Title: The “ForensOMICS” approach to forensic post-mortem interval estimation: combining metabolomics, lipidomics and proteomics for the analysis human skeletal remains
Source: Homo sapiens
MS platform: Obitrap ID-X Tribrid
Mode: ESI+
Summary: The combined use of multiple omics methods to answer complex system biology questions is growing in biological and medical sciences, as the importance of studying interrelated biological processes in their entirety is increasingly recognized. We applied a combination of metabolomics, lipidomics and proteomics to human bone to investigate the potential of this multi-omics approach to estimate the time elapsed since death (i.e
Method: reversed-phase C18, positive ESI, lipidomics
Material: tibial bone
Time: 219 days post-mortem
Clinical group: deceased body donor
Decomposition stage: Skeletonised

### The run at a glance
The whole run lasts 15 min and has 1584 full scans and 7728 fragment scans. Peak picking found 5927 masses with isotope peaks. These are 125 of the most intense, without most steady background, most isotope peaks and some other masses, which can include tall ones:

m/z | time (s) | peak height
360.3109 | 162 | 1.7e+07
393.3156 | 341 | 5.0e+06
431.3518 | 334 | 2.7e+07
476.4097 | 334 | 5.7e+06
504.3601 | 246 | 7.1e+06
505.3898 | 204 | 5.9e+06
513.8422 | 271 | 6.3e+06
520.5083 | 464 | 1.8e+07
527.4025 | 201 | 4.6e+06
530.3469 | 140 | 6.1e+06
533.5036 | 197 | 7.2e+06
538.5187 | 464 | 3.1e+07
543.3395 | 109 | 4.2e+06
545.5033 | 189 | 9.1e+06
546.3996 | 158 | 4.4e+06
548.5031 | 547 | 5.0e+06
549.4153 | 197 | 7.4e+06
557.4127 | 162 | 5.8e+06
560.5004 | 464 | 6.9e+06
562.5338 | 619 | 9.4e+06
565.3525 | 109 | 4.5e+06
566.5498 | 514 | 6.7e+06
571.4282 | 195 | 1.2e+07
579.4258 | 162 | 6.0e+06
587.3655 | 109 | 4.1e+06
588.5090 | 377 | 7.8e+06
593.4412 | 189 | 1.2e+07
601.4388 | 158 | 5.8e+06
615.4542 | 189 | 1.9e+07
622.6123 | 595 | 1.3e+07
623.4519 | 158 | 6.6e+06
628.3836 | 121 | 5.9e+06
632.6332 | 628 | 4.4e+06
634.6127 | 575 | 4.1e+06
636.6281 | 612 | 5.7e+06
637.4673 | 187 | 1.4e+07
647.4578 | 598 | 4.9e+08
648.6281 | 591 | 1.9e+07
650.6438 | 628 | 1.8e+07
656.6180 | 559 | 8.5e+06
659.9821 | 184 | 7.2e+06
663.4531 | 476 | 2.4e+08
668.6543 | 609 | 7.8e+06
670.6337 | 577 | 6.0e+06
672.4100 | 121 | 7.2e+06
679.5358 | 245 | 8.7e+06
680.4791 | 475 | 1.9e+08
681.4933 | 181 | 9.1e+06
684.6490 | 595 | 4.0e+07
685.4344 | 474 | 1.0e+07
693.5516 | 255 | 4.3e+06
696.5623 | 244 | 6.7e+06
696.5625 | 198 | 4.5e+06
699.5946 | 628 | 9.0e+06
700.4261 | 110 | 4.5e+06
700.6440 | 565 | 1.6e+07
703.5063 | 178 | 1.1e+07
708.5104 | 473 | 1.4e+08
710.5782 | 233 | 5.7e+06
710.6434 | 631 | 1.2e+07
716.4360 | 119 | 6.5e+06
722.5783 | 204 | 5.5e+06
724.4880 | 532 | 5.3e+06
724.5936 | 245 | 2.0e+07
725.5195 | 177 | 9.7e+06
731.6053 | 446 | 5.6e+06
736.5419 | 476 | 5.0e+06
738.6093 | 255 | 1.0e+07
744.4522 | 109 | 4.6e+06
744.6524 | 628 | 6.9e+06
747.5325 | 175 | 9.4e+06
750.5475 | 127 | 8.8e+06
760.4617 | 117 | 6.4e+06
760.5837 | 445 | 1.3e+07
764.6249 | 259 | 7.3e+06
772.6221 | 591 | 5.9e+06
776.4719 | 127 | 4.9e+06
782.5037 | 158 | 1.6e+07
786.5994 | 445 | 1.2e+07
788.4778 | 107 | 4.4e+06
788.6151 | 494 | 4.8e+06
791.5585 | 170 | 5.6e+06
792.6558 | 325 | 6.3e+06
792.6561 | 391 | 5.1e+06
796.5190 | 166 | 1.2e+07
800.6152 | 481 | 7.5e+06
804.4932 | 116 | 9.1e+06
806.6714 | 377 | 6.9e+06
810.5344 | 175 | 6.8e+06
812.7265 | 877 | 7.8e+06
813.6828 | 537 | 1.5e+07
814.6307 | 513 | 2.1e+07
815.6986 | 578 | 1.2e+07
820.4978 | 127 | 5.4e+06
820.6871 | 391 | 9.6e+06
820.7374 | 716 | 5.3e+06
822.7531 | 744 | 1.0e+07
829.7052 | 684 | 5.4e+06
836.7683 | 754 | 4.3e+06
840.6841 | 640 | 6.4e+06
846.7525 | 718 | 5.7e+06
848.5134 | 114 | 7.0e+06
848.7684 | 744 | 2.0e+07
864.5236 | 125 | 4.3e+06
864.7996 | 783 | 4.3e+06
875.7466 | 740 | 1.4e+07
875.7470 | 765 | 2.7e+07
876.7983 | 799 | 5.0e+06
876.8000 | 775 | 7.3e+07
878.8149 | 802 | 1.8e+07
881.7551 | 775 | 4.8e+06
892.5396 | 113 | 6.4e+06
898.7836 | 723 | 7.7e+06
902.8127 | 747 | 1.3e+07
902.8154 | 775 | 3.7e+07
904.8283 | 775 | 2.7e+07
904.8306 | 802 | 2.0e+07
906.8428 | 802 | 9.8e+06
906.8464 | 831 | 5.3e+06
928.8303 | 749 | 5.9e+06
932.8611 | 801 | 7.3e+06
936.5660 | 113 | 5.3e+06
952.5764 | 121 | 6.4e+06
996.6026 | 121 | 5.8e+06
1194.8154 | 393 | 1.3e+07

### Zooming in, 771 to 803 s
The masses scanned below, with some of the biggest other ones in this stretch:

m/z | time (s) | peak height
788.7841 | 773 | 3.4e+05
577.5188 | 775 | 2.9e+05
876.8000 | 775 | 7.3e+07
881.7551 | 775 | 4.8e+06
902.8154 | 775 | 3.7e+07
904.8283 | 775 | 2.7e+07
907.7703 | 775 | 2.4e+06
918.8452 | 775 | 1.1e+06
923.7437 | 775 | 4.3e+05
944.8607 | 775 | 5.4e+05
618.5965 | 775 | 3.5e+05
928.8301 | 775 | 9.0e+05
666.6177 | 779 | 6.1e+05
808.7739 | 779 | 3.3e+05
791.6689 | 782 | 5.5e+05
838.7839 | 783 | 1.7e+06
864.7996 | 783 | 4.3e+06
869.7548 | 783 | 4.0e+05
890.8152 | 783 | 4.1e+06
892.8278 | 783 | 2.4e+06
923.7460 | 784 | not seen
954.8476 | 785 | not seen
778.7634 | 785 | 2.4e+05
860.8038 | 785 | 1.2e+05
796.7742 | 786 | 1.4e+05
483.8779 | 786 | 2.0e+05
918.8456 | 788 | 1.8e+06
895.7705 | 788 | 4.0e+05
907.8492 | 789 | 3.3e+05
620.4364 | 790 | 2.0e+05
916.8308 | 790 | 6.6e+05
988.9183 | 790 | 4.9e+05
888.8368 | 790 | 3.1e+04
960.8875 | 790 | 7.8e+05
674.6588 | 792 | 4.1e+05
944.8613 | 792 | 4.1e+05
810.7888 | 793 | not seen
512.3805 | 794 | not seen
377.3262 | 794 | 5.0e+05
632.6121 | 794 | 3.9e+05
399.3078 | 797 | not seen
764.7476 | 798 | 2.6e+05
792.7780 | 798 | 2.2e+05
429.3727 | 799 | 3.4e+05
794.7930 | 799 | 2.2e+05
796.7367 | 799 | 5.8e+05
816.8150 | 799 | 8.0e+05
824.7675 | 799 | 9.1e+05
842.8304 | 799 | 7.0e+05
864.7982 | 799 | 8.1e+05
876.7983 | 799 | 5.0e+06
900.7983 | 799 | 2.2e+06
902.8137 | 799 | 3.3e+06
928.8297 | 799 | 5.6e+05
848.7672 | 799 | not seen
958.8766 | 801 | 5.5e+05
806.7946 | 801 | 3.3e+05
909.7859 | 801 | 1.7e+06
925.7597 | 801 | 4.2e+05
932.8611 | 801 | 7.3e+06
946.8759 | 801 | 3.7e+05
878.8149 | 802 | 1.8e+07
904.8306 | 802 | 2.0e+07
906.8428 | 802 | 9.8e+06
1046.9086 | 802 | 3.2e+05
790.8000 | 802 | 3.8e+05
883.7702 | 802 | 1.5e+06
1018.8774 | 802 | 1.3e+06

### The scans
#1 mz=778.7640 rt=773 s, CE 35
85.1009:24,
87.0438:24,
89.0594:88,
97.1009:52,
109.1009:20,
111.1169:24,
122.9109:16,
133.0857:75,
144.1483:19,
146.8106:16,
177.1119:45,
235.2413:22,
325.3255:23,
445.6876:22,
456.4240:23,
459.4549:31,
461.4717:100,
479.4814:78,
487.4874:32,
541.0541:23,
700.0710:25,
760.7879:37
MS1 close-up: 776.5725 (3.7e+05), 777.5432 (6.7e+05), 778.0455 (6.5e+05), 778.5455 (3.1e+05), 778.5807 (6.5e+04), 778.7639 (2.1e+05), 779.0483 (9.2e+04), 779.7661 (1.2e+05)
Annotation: Best ion formula, uncertain: C50H100NO4+. Another ion of the same compound would help confirm this. Confidence 0.68. The spectrum may be mixed.

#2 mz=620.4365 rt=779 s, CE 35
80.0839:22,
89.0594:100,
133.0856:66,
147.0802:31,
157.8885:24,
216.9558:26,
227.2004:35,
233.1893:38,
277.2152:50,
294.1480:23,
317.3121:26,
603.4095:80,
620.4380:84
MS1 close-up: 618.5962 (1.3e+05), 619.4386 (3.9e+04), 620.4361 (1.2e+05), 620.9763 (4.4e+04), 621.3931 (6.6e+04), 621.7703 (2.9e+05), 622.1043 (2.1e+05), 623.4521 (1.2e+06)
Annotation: Composition C32H62NO10+; not identified further. Confidence 0.97.

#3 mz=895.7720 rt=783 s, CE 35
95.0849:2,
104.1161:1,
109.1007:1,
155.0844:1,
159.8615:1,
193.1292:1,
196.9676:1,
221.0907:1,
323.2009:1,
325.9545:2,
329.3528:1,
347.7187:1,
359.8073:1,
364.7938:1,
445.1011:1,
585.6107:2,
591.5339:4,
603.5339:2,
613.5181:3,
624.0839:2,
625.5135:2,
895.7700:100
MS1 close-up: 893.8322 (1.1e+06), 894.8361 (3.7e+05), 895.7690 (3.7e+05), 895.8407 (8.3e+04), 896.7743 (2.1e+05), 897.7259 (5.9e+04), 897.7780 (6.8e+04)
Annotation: Composition C56H104NaO6+; not identified further. Another ion of the same compound would help confirm this.

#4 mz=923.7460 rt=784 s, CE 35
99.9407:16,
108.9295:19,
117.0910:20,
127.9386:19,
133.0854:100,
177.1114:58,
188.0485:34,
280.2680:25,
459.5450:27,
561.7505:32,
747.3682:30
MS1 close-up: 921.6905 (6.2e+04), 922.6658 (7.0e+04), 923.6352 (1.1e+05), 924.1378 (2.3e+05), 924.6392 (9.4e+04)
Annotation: Best ion formula, uncertain: C57H104KO6+.

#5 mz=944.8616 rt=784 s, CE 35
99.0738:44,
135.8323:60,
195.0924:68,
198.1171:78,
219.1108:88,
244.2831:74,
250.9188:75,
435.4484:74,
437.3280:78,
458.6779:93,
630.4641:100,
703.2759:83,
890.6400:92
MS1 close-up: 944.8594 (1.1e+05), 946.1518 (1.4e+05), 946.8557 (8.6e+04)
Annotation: Best ion formula, uncertain: C60H114NO6+. Some main peaks are unassigned, so the spectrum may be mixed.

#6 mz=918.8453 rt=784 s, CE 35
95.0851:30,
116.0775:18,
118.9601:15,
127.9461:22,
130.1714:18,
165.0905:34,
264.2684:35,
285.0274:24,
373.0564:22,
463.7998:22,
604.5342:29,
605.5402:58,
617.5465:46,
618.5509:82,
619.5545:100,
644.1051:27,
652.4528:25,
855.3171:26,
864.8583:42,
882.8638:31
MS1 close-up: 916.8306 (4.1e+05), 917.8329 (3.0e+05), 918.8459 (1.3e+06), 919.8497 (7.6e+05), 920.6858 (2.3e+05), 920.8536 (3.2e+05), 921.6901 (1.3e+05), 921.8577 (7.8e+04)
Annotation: Composition C58H112NO6+; not identified further.

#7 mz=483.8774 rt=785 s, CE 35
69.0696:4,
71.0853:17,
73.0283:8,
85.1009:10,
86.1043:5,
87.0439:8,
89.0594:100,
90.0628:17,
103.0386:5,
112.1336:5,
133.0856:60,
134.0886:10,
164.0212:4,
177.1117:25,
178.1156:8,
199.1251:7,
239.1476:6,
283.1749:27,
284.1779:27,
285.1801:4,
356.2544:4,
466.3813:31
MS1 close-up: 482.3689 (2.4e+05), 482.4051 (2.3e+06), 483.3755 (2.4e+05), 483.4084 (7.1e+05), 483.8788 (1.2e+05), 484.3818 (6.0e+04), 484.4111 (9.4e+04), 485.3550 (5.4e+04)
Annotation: Small ions: 89.0594 C4H9O2+, 87.0439 C4H7O2+, 85.1009 C6H13+, 73.0283 C3H5O2+, 71.0853 C5H11+. The spectrum may be mixed.

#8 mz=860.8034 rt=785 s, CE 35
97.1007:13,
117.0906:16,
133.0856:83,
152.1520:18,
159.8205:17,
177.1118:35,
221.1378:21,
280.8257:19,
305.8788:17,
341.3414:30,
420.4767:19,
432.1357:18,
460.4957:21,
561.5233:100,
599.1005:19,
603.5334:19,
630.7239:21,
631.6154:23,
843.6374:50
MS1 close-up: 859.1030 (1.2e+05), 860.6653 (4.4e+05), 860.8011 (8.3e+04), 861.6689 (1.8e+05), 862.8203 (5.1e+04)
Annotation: Best ion formula, uncertain: C55H106NO5+. The spectrum may be mixed.

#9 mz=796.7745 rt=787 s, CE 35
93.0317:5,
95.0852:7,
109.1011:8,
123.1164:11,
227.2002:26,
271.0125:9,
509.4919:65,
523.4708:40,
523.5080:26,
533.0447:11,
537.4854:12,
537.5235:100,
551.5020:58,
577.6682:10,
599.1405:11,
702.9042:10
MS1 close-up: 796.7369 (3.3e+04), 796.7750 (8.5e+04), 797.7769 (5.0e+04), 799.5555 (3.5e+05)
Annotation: Best ion formula, uncertain: C50H102NO5+.

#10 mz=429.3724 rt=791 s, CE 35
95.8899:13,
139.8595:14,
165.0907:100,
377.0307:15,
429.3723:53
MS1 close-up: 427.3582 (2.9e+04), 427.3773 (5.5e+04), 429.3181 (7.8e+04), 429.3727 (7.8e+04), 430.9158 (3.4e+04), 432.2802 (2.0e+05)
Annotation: Best ion formula, uncertain: C29H49O2+. Confidence 0.68.

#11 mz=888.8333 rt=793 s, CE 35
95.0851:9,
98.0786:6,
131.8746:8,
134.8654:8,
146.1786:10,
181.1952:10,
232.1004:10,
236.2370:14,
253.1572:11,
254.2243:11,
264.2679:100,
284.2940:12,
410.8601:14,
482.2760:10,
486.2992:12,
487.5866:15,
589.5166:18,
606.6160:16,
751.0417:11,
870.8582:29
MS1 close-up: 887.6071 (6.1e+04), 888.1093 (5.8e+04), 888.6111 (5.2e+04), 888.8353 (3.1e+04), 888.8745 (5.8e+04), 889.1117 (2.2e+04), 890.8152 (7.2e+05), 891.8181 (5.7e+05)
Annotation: Best ion formula, uncertain: C57H110NO5+. This scan alone may not settle the call. Confidence 0.79. The spectrum may be mixed.

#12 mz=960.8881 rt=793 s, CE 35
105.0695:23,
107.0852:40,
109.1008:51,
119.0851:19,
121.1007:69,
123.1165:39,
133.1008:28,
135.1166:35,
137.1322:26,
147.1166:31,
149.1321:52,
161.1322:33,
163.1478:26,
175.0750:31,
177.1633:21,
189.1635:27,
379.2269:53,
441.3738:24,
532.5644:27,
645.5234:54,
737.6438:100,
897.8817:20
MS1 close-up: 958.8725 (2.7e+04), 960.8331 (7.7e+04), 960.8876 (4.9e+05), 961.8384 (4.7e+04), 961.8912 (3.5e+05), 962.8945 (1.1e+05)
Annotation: Small ions: 149.1321 C11H17+, 123.1165 C9H15+, 121.1007 C9H13+, 109.1008 C8H13+, 107.0852 C8H11+.

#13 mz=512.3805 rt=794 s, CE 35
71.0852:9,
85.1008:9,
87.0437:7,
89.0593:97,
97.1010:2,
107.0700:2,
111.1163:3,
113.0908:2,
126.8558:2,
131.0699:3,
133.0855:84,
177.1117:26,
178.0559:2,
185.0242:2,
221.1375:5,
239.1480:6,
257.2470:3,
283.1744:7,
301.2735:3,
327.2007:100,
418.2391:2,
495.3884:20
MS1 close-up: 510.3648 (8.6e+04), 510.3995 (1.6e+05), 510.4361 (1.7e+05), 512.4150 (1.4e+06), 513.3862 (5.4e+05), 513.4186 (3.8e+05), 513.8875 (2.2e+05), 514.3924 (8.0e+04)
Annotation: Small ions: 89.0593 C4H9O2+, 87.0437 C4H7O2+, 85.1008 C6H13+, 71.0852 C5H11+.

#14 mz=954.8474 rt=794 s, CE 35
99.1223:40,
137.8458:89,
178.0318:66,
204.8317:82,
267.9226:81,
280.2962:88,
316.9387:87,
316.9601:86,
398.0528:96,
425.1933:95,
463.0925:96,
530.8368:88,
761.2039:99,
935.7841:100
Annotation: Best ion formula, uncertain: C61H112NO6+. Some main peaks are unassigned, so the spectrum may be mixed.

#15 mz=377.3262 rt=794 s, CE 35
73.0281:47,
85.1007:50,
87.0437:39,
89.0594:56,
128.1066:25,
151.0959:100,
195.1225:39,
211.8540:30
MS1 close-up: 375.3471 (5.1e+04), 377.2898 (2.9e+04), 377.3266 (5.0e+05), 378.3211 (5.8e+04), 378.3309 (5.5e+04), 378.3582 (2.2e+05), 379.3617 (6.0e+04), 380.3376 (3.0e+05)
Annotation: [M+H]+ of C21H44O5; a weak lead is 2-[2-[2-(2-tridecoxyethoxy)ethoxy]ethoxy]ethanol, CCCCCCCCCCCCCOCCOCCOCCOCCO or something close to it. This scan alone may not settle the call. Confidence 0.51.

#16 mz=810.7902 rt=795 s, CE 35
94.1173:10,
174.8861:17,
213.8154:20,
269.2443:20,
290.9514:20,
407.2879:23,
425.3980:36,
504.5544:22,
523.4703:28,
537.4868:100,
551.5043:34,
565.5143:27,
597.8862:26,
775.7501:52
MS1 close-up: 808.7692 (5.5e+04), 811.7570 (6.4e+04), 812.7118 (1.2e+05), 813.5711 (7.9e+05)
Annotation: Losses from the precursor: H2O + NH3 to 775.7501. Composition C51H104NO5+; not identified further. Some main peaks are unassigned, so the spectrum may be mixed.

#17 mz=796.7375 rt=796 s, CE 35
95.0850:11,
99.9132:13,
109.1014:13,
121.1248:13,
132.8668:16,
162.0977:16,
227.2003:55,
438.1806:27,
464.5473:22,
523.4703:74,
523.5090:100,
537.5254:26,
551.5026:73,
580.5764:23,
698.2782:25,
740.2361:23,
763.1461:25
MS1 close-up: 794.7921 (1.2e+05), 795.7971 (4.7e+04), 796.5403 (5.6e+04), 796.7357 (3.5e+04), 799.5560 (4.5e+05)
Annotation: Composition C49H98NO6+; not identified further. The spectrum may be mixed.

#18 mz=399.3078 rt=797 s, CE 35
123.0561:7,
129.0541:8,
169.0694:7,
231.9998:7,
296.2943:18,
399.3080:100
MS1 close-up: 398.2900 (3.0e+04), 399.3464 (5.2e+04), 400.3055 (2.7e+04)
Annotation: Best ion formula, uncertain: C21H44NaO5+. Another ion of the same compound would help confirm this.

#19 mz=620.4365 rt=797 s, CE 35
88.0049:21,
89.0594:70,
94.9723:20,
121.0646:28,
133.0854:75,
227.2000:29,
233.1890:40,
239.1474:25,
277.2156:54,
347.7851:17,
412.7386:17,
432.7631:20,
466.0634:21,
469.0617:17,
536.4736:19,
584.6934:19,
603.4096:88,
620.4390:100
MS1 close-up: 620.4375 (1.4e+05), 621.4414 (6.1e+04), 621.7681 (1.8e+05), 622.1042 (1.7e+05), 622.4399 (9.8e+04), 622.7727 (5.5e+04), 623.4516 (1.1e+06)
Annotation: Losses from the precursor: NH3 to 603.4096. Small ions: 121.0646 C8H9O+, 89.0594 C4H9O2+.

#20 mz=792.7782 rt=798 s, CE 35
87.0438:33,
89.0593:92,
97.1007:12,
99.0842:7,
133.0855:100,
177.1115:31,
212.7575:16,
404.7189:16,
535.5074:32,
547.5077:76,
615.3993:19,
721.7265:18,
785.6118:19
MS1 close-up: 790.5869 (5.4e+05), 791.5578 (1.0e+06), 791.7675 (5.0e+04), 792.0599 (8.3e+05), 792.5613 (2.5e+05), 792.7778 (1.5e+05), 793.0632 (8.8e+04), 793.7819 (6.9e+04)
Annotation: Best ion formula, uncertain: C51H102NO4+. Another ion of the same compound would help confirm this. Confidence 0.80. The spectrum may be mixed.

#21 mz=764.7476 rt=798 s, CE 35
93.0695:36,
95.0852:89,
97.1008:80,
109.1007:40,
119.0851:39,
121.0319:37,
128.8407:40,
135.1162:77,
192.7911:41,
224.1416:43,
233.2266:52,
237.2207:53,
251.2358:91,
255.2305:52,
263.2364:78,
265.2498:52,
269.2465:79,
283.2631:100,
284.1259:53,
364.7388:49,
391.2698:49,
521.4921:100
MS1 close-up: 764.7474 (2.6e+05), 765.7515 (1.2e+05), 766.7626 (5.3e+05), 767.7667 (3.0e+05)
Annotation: Best ion formula, uncertain: C49H98NO4+. This scan alone may not settle the call. Confidence 0.69.

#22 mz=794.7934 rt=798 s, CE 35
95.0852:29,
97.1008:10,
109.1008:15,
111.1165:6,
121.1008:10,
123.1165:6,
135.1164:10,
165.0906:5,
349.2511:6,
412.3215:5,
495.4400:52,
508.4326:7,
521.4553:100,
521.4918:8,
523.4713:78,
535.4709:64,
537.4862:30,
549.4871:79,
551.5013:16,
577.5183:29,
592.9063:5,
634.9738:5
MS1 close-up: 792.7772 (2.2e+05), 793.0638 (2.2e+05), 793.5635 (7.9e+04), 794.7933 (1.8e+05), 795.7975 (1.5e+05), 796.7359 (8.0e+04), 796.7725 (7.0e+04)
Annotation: Small ions: 135.1164 C10H15+, 121.1008 C9H13+, 109.1008 C8H13+, 97.1008 C7H13+, 95.0852 C7H11+.

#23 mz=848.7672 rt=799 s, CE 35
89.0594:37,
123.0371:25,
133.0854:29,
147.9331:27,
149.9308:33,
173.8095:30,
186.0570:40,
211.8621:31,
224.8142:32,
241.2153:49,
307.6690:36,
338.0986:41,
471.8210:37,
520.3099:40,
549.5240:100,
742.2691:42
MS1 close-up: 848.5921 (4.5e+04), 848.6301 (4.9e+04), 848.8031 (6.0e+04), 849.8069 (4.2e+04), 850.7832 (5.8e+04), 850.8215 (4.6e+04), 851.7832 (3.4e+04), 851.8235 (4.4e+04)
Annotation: Best ion formula, uncertain: C53H102NO6+.

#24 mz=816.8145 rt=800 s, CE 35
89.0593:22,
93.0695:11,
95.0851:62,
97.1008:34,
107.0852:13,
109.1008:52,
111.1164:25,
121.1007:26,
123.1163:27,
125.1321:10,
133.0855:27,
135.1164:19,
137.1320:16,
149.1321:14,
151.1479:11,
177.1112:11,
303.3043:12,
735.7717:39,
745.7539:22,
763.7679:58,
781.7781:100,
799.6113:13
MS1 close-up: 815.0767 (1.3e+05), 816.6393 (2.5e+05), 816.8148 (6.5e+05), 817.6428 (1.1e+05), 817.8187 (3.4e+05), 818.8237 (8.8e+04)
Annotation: Losses from the precursor: H2O + NH3 to 781.7781. Best ion formula, uncertain: C54H106NO3+. Confidence 0.66.
Chance of each structure for C54H102O3 [M+NH4]+: C=CCCCCCCCCCCCCCCCC(O)C(CC=CCCCCC)OC(CC=CCCCCC)C(O)CCCCCCCCCCCCCCCC=C: 10% | C=C1C(=O)OC(C)(CCCCCCCCCCCCCCCCCCCCCCCCCCCCCCCCCCCCC=CCCCCCCCCCC)C1O (in silico): 7% | 3-pentacont-1-enyloxolane-2,5-dione, CCCCCCCCCCCCCCCCCCCCCCCCCCCCCCCCCCCCCCCCCCCCCCCCC=CC1CC(=O)OC1=O: 5% | none of these: 78%

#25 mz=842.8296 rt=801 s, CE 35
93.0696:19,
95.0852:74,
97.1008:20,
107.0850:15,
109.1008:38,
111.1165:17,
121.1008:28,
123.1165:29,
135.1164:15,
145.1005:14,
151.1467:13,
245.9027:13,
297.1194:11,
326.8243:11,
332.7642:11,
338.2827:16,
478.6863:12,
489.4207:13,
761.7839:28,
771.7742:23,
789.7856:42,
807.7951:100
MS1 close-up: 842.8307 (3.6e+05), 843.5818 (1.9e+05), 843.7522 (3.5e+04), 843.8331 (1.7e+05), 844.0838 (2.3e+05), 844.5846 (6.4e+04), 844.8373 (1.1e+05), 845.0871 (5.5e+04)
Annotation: Best ion formula, uncertain: C56H108NO3+. Confidence 0.82.

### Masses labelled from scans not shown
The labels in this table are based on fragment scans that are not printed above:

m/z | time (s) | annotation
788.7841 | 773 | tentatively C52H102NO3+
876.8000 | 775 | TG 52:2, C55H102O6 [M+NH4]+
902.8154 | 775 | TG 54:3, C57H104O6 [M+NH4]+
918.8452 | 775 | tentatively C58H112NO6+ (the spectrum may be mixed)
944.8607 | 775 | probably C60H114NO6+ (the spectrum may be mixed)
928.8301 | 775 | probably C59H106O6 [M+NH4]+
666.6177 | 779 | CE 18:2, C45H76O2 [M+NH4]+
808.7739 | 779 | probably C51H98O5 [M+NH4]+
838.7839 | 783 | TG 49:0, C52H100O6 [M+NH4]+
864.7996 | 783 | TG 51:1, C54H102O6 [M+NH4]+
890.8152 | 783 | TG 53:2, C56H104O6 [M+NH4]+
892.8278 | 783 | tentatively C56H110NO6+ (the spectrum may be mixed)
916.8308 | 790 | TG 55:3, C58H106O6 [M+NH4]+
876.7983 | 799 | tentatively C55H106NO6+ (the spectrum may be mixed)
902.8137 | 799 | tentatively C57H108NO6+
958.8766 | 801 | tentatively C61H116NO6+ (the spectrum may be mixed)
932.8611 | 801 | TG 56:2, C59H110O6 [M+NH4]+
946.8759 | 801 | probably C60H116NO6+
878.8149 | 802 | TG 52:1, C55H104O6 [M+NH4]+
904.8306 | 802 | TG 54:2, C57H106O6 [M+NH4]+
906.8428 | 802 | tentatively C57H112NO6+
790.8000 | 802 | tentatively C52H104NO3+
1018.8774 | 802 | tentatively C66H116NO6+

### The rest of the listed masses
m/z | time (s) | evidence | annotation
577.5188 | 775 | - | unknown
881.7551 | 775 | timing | probably [M+Na]+ of the molecule that gives 876.8000 (TG 52:2)
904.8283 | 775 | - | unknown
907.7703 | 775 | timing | probably [M+Na]+ of the molecule that gives 902.8154 (TG 54:3)
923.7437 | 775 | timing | probably [M+K]+ of the molecule that gives 902.8154 (TG 54:3)
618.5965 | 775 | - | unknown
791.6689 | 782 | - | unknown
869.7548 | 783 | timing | probably [M+Na]+ of the molecule that gives 864.7996 (TG 51:1)
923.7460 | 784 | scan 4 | tentatively C57H104KO6+ (not in the survey scan, so doubtful)
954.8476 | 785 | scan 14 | tentatively C61H112NO6+ (the spectrum may be mixed) (not in the survey scan, so doubtful)
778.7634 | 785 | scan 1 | tentatively C50H100NO4+ (the spectrum may be mixed)
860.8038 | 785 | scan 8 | tentatively C55H106NO5+ (the spectrum may be mixed)
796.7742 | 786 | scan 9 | tentatively C50H102NO5+
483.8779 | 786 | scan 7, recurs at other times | unknown (perhaps background, or a peak's tail)
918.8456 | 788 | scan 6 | probably C58H112NO6+
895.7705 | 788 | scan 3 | probably C56H104NaO6+
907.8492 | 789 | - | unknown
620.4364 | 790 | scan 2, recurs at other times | C32H62NO10+ (perhaps background, or a peak's tail)
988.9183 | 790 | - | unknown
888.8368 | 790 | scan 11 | tentatively C57H110NO5+ (the spectrum may be mixed)
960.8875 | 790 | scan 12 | unknown
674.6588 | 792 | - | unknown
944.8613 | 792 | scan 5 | tentatively C60H114NO6+ (the spectrum may be mixed)
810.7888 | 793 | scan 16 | probably C51H104NO5+ (the spectrum may be mixed) (not in the survey scan, so doubtful)
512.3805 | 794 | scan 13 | unknown
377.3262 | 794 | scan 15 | tentatively 2-[2-[2-(2-tridecoxyethoxy)ethoxy]ethoxy]ethanol or an isomer, C21H44O5 [M+H]+, usually a lab contaminant
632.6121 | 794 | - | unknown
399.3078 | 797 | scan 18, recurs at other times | tentatively C21H44NaO5+ (not in the survey scan, so doubtful) (perhaps background, or a peak's tail)
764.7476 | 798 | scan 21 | tentatively C49H98NO4+
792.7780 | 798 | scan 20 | tentatively C51H102NO4+ (the spectrum may be mixed)
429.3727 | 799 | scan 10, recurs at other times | tentatively C29H49O2+ (perhaps background, or a peak's tail)
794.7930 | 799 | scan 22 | unknown
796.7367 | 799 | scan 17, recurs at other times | probably C49H98NO6+ (the spectrum may be mixed) (perhaps background, or a peak's tail)
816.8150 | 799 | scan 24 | tentatively C54H106NO3+
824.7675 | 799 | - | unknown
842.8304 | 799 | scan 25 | tentatively C56H108NO3+
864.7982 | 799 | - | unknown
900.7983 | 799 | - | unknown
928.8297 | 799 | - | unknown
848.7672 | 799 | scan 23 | tentatively C53H102NO6+ (not in the survey scan, so doubtful)
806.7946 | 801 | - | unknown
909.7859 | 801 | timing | probably [M+Na]+ of the molecule that gives 904.8306 (TG 54:2)
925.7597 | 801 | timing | probably [M+K]+ of the molecule that gives 904.8306 (TG 54:2)
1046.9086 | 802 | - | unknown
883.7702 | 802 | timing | probably [M+Na]+ of the molecule that gives 878.8149 (TG 52:1)

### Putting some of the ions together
- At 775 s, 2 masses probably come from one molecule, TG 52:2 (C55H102O6): 876.8000 [M+NH4]+ and 881.7551 [M+Na]+.
- At 775 s, 3 masses probably come from one molecule, TG 54:3 (C57H104O6): 902.8154 [M+NH4]+, 907.7703 [M+Na]+ and 923.7437 [M+K]+.
- At 783 s, 2 masses probably come from one molecule, TG 51:1 (C54H102O6): 864.7996 [M+NH4]+ and 869.7548 [M+Na]+.
- At 802 s, 3 masses probably come from one molecule, TG 54:2 (C57H106O6): 904.8306 [M+NH4]+, 909.7859 [M+Na]+ and 925.7597 [M+K]+.
- At 802 s, 2 masses probably come from one molecule, TG 52:1 (C55H104O6): 878.8149 [M+NH4]+ and 883.7702 [M+Na]+.